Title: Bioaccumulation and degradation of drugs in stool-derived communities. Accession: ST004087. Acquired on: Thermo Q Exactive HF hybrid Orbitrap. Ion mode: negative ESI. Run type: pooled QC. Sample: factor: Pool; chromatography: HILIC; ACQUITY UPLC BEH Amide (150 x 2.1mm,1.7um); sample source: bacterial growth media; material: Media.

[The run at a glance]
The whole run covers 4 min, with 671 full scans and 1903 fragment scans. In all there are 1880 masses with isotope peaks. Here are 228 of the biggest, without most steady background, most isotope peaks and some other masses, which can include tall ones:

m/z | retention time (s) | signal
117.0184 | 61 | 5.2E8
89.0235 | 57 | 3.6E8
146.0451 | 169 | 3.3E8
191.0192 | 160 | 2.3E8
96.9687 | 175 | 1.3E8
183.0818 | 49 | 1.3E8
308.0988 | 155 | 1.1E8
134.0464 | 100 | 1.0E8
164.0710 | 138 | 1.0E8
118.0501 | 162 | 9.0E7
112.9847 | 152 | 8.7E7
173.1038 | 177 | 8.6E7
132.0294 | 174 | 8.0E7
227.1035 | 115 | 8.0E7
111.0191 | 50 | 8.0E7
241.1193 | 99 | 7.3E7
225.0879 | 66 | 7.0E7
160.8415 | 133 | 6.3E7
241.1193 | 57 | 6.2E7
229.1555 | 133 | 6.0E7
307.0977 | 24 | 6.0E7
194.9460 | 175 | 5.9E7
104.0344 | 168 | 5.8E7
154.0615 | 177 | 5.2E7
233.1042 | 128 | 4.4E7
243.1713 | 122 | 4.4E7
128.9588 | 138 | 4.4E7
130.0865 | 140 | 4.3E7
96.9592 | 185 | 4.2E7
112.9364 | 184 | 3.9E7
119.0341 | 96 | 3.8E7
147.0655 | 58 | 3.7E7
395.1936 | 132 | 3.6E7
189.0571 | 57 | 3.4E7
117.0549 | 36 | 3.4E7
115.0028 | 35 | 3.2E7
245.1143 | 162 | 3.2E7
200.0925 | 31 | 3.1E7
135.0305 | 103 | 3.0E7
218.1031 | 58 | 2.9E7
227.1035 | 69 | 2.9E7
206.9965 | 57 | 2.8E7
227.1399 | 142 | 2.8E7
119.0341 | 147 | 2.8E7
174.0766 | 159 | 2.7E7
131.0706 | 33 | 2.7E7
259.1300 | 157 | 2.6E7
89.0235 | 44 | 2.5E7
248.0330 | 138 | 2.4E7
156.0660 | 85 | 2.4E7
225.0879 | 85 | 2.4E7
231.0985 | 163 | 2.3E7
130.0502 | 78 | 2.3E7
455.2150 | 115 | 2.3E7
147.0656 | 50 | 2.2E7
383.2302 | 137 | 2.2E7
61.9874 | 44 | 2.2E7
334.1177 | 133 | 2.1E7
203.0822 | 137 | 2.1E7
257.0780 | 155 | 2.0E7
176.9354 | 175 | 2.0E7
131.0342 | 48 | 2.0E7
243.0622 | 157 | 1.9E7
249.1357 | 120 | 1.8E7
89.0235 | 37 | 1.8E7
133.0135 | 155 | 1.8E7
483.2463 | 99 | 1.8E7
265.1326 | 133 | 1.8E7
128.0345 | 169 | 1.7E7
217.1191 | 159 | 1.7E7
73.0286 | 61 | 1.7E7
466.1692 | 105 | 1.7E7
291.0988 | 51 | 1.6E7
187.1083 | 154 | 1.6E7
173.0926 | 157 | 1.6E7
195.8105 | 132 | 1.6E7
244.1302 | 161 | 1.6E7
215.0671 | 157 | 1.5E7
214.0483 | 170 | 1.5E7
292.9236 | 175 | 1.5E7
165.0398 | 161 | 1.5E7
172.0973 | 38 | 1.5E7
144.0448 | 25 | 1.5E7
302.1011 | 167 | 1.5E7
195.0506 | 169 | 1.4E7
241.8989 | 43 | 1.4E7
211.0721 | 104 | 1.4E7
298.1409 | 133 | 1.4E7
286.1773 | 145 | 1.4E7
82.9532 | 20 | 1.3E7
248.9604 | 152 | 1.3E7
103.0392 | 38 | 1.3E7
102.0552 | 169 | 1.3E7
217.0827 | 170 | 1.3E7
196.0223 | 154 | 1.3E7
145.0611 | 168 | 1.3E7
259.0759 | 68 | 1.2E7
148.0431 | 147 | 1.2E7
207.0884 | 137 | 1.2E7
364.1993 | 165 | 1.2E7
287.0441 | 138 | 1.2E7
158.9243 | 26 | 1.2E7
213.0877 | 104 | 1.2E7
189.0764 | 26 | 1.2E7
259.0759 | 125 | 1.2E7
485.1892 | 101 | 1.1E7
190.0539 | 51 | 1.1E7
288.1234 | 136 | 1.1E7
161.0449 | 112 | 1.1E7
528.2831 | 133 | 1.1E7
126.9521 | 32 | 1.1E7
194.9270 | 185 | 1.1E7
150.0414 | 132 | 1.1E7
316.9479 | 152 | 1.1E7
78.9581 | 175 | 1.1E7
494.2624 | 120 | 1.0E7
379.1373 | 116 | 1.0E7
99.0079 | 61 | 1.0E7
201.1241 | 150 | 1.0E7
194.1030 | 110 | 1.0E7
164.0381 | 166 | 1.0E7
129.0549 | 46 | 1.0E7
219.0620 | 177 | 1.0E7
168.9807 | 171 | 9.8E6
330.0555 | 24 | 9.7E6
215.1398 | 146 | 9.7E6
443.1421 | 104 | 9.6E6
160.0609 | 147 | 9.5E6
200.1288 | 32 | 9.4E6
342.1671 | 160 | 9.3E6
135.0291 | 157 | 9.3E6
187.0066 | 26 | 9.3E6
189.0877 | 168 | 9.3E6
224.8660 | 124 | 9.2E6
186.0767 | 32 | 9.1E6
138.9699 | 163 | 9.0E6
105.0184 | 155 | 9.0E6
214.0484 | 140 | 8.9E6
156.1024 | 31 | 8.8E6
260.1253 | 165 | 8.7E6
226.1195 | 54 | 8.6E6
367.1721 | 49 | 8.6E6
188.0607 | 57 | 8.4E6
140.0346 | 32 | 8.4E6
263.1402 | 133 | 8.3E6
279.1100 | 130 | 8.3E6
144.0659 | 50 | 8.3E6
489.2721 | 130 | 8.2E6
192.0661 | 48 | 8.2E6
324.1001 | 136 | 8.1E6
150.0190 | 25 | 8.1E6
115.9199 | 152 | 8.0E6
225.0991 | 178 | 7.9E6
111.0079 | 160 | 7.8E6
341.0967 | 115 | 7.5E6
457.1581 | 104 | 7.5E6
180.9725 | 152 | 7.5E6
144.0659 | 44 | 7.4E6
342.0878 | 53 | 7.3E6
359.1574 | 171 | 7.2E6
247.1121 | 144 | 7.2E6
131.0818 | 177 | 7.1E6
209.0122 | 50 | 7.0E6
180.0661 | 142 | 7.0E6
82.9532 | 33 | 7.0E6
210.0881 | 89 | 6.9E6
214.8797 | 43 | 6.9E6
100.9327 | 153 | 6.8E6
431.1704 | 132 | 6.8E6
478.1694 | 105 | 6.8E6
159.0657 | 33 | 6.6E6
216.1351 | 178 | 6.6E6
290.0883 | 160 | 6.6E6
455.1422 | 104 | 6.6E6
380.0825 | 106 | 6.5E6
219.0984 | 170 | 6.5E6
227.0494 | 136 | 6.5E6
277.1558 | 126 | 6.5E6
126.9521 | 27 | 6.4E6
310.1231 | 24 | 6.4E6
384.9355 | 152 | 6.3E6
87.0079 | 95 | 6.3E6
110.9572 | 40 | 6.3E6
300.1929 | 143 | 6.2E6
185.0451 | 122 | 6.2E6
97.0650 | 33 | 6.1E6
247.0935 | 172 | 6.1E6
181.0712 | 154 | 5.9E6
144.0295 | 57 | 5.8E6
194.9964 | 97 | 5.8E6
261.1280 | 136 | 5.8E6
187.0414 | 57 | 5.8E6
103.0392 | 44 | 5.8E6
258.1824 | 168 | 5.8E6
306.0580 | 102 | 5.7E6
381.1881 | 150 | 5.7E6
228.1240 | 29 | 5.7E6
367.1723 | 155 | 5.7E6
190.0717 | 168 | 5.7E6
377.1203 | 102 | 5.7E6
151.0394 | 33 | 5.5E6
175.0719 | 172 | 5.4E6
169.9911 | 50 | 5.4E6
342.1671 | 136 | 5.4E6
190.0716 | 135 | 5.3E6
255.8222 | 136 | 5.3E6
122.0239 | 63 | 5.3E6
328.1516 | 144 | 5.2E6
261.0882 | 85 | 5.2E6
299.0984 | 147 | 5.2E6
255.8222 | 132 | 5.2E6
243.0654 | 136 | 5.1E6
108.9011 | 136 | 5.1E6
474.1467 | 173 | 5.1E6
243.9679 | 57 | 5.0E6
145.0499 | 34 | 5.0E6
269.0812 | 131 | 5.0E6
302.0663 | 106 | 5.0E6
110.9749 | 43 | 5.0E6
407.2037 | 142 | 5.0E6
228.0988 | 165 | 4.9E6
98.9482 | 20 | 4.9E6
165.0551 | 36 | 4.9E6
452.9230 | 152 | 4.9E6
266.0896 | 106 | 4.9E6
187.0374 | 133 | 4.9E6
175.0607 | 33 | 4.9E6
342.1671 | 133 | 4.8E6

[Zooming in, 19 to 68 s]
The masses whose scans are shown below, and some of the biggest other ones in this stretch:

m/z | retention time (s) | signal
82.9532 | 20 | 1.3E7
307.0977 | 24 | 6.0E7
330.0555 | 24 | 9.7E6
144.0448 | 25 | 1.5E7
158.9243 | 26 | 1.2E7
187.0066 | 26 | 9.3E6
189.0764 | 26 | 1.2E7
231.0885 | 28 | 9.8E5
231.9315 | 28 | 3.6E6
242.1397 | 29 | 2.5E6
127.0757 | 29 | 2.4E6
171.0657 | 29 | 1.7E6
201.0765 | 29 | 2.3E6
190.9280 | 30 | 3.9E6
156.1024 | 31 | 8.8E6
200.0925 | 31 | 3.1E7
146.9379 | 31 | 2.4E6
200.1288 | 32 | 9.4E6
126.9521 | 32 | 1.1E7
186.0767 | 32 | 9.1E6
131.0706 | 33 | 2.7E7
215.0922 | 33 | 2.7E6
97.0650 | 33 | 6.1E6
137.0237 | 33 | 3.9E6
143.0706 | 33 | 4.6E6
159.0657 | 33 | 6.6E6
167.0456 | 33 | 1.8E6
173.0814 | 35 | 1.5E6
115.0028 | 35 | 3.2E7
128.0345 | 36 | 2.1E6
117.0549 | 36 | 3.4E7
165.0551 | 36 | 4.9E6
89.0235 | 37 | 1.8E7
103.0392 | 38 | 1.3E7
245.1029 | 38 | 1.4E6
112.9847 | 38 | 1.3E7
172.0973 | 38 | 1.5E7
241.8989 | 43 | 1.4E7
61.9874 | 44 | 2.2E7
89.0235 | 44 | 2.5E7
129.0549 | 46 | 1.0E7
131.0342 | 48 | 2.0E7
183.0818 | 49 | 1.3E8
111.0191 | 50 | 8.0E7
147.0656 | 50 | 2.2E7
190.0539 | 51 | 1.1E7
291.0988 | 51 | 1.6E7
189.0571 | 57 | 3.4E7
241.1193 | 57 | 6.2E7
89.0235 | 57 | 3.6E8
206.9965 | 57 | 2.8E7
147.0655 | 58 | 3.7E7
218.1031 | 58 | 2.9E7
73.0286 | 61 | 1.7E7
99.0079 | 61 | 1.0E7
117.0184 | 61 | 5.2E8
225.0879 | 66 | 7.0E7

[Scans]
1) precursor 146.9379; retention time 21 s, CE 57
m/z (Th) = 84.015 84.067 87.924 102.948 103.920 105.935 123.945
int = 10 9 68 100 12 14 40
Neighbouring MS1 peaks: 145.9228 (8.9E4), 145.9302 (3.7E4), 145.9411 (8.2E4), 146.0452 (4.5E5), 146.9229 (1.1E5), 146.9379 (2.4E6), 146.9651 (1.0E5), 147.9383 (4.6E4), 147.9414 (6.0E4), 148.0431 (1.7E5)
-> Probably not a sample metabolite as such: iron adduct ion, FeC2H3O4-. Confidence 0.96.

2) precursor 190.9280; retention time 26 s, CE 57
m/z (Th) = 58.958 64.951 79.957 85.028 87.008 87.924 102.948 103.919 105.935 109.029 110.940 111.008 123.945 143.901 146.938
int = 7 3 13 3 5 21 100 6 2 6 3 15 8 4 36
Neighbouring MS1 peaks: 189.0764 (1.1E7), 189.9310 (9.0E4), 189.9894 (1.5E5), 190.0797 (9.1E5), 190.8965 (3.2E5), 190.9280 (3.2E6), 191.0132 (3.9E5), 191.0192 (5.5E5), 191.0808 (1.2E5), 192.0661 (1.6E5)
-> Reads as inorganic or metal-containing ion. Confidence 0.80.

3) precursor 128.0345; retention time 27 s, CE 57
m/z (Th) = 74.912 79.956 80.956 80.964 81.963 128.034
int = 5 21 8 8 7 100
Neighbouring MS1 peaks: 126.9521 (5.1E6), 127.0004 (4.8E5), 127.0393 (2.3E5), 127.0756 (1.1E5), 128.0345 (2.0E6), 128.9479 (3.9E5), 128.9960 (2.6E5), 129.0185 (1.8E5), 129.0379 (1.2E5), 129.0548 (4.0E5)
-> Tentative composition C5H6NO3-.

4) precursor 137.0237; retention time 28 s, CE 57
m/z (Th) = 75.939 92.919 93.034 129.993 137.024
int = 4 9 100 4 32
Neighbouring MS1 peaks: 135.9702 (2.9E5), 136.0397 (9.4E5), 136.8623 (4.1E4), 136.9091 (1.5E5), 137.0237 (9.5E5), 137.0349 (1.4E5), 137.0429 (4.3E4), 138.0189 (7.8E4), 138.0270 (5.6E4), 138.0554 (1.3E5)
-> Ion C7H5O3-, likely [M-H]- of C7H6O3; structure open. Confidence 0.96.
Candidates for C7H6O3 [M-H]-, with the chance of each: Salicylic acid, O=C(O)c1ccccc1O: 36%; 4-Hydroxybenzoic acid, O=C(O)c1ccc(O)cc1: 4%; 3-hydroxybenzoic acid, O=C(O)c1cccc(O)c1: 4%; none of these: 56%
Assigned peaks: 137.024 = C7H5O3- (precursor); 93.034 = C6H5O-

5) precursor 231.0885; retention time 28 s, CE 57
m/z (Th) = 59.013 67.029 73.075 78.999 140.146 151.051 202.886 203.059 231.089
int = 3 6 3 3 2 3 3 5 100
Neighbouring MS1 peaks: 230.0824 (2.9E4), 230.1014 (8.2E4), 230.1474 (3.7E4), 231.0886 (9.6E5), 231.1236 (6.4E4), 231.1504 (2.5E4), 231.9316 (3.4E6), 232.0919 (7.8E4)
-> Tentative composition C11H11N4O2-. A better scan would help confirm this.

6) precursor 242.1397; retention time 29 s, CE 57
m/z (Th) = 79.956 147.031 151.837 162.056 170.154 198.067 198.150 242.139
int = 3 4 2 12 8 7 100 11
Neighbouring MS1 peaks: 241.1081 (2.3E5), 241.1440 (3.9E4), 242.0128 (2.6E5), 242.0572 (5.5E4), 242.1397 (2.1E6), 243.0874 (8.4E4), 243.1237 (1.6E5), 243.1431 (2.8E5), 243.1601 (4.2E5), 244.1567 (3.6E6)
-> Tentative composition C12H20NO4-. Confidence 0.56.
Assigned peaks: 242.139 = C12H20NO4- (precursor); 198.150 = C11H20NO2-; 170.154 = C10H20NO-; 162.056 = C9H8NO2-

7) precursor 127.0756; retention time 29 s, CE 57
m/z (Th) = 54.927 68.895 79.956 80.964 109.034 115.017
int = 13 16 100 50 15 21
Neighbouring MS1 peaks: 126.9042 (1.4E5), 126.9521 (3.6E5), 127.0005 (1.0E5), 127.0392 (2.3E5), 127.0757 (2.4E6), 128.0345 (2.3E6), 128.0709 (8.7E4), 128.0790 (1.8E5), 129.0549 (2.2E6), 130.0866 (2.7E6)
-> Tentative composition C7H11O2-. May be an in-source fragment.

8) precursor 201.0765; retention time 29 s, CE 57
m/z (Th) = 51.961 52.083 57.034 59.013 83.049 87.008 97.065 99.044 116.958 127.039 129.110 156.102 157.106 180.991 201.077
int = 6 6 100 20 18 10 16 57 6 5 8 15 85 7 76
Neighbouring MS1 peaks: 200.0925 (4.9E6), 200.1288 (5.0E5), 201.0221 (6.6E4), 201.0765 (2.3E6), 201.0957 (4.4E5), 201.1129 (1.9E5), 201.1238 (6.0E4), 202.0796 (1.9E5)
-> Tentative composition C9H13O5-. Confidence 0.83.
Assigned peaks: 201.077 = C9H13O5- (precursor); 127.039 = C6H7O3-; 99.044 = C5H7O2-; 97.065 = C6H9O-; 87.008 = C3H3O3-; 83.049 = C5H7O-; 59.013 = C2H3O2-; 57.034 = C3H5O-

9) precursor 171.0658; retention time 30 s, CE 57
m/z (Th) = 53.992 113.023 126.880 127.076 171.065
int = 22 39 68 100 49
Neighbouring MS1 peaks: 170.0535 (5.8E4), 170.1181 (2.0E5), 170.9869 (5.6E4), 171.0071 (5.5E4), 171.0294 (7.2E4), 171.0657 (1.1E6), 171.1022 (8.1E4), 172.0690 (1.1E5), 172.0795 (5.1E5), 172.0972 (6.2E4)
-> Composition C8H11O4-; not identified further. Confidence 0.94.
Assigned peaks: 171.065 = C8H11O4- (precursor); 127.076 = C7H11O2-; 113.023 = C5H5O3-

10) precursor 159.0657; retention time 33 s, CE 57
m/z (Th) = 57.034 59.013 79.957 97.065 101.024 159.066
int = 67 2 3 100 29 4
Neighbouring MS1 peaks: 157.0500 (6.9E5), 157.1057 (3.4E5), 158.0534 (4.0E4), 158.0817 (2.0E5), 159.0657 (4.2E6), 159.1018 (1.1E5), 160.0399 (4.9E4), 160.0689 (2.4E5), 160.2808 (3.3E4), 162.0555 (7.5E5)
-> Composition C7H11O4-; not identified further. Confidence 1.00.
Assigned peaks: 159.066 = C7H11O4- (precursor); 101.024 = C4H5O3-; 97.065 = C6H9O-; 57.034 = C3H5O-

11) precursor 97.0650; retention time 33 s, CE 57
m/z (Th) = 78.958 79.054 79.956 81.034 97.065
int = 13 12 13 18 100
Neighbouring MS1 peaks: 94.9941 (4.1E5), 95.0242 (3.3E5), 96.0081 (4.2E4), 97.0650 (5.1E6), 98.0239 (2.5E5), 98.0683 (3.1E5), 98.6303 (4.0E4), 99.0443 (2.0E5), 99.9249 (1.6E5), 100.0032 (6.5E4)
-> Comes out with scan 10, which has this ion among its fragments, so it may be a piece broken off in the ion source. From this scan alone: Composition C6H9O-; not identified further. Confidence 0.90.
Assigned peaks: 97.065 = C6H9O- (precursor); 81.034 = C5H5O-; 79.054 = C6H7-

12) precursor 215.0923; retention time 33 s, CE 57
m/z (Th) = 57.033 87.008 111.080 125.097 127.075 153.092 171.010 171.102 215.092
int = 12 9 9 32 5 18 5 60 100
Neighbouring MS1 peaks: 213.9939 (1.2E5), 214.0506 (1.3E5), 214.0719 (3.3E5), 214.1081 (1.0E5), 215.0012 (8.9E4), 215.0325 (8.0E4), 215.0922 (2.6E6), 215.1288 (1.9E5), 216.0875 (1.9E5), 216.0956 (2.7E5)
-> Ion C10H15O5-, likely [M-H]- of C10H16O5; structure open. Confidence 0.93.
Assigned peaks: 215.092 = C10H15O5- (precursor); 171.102 = C9H15O3-; 153.092 = C9H13O2-; 127.075 = C7H11O2-; 125.097 = C8H13O-; 111.080 = C7H11O-; 87.008 = C3H3O3-; 57.033 = C3H5O-

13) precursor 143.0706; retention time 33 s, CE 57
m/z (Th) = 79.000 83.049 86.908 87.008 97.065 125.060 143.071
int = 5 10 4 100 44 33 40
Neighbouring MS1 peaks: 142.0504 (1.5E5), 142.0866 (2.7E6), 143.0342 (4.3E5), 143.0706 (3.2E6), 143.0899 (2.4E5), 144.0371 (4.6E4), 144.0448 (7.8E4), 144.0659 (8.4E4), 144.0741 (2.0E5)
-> Tentative composition C7H11O3-. Confidence 0.90.
Assigned peaks: 143.071 = C7H11O3- (precursor); 125.060 = C7H9O2-; 97.065 = C6H9O-; 87.008 = C3H3O3-; 83.049 = C5H7O-

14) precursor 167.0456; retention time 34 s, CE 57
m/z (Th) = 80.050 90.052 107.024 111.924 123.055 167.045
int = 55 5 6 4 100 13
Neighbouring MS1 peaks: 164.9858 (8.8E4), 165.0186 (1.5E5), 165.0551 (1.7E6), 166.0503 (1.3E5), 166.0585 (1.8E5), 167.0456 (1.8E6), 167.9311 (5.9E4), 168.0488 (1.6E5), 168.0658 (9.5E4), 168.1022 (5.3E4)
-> Ion C7H7N2O3-, likely [M-H]- of C7H8N2O3; structure open. Confidence 0.93.
Assigned peaks: 167.045 = C7H7N2O3- (precursor); 123.055 = C6H7N2O-; 107.024 = C5H3N2O-; 80.050 = C5H6N-

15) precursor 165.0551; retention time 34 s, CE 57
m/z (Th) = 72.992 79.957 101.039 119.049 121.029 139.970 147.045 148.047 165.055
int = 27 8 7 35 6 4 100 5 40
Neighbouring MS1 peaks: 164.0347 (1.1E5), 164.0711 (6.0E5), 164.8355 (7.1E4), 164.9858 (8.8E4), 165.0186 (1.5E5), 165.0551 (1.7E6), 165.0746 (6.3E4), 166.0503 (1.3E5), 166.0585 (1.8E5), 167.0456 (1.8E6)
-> Composition C9H9O3-; not identified further. Confidence 1.00.
Assigned peaks: 165.055 = C9H9O3- (precursor); 147.045 = C9H7O2-; 121.029 = C7H5O2-; 119.049 = C8H7O-; 101.039 = C8H5-; 72.992 = C2HO3-

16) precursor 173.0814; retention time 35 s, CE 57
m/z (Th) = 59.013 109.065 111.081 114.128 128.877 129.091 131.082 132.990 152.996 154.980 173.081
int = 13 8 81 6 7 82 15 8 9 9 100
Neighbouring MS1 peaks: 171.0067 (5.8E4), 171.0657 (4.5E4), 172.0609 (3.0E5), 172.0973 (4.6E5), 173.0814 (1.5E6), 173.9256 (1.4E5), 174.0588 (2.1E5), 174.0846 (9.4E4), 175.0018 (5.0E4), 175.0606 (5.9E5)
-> Ion C8H13O4-, likely [M-H]- of C8H14O4; structure open. Confidence 1.00. Likely class: Fatty Acyls.
Candidates for C8H14O4 [M-H]-, with the chance of each: Suberic acid, O=C(O)CCCCCCC(=O)O: 6%; 2-Ethyladipic acid, CCC(CCCC(=O)O)C(=O)O: 5%; none of these: 89%
Assigned peaks: 173.081 = C8H13O4- (precursor); 129.091 = C7H13O2-; 111.081 = C7H11O-; 109.065 = C7H9O-; 59.013 = C2H3O2-

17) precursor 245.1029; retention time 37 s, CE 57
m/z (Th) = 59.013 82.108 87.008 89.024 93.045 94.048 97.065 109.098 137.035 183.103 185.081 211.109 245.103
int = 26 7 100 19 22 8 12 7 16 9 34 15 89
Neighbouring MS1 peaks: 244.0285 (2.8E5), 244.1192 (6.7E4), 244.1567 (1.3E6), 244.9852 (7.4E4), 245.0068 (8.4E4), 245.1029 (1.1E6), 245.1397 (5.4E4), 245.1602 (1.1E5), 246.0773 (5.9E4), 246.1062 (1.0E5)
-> Composition C11H17O6-; not identified further. Confidence 0.99.
Assigned peaks: 245.103 = C11H17O6- (precursor); 185.081 = C9H13O4-; 183.103 = C10H15O3-; 97.065 = C6H9O-; 89.024 = C3H5O3-; 87.008 = C3H3O3-; 59.013 = C2H3O2-

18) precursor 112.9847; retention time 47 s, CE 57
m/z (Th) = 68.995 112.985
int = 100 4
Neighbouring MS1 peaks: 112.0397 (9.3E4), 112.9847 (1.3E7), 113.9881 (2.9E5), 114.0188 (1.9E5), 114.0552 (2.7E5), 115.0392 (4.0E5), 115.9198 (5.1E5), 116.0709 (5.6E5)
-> [M-H]- of C2HF3O2, probably Trifluoroacetic acid, O=C(O)C(F)(F)F. Confidence 0.78. Likely class: Carboxylic acids and derivatives. A better scan would help confirm this.
Candidates for C2HF3O2 [M-H]-, with the chance of each: Trifluoroacetic acid, O=C(O)C(F)(F)F: 78%; none of these: 22%
Assigned peaks: 112.985 = C2F3O2- (precursor); 68.995 = CF3-

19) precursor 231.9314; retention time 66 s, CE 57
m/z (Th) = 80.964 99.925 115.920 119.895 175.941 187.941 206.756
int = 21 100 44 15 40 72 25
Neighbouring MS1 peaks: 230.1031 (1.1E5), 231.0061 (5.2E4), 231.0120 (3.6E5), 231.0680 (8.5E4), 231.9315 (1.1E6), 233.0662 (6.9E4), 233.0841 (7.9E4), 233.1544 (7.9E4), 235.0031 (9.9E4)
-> Reads as inorganic or metal-containing ion. Confidence 0.80.

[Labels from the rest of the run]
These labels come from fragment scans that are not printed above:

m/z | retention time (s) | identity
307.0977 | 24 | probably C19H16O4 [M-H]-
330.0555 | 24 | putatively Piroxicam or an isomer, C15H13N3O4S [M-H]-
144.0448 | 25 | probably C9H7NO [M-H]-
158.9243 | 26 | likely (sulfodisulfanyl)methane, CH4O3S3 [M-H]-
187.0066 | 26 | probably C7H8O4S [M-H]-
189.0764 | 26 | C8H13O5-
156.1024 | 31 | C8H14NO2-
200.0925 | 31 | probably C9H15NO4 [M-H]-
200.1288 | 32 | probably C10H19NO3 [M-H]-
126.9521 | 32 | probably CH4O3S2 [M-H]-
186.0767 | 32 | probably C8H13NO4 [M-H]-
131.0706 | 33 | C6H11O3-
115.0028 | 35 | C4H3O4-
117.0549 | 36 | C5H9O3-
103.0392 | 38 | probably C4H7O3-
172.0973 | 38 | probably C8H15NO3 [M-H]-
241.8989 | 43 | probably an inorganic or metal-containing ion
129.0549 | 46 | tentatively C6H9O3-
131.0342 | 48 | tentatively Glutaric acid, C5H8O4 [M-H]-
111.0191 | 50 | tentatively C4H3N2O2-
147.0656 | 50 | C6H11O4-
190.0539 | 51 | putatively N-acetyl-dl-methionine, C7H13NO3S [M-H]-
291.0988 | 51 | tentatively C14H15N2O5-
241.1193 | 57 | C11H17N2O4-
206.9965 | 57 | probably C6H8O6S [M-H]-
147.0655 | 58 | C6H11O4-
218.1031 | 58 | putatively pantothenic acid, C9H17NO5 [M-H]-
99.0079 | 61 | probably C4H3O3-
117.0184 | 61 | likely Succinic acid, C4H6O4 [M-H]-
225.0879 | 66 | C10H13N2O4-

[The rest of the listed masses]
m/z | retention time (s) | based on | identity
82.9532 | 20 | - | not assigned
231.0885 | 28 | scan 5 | tentatively C11H11N4O2-
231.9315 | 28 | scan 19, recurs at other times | probably an inorganic or metal-containing ion (perhaps background, or a peak's tail)
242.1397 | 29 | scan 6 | tentatively C12H20NO4-
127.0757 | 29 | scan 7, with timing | C7H11O2-, probably an in-source fragment of the molecule that gives 171.0657 (C8H11O4-)
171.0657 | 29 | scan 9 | C8H11O4-
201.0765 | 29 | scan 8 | tentatively C9H13O5-
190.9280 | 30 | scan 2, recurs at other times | probably an inorganic or metal-containing ion (perhaps background, or a peak's tail)
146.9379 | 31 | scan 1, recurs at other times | probably an iron adduct ion (perhaps background, or a peak's tail)
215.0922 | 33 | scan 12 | probably C10H16O5 [M-H]-
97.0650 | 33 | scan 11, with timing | C6H9O-, probably an in-source fragment of the molecule that gives 159.0657 (C7H11O4-)
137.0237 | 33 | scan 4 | probably C7H6O3 [M-H]-
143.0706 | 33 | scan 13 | tentatively C7H11O3-
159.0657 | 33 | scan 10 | C7H11O4-
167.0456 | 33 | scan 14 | probably C7H8N2O3 [M-H]-
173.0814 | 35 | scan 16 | probably C8H14O4 [M-H]-
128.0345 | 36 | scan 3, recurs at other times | tentatively C5H6NO3- (perhaps background, or a peak's tail)
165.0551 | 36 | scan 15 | C9H9O3-
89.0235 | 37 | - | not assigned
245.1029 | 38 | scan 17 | C11H17O6-
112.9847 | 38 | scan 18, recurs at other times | likely Trifluoroacetic acid, C2HF3O2 [M-H]-, usually a lab contaminant (perhaps background, or a peak's tail)
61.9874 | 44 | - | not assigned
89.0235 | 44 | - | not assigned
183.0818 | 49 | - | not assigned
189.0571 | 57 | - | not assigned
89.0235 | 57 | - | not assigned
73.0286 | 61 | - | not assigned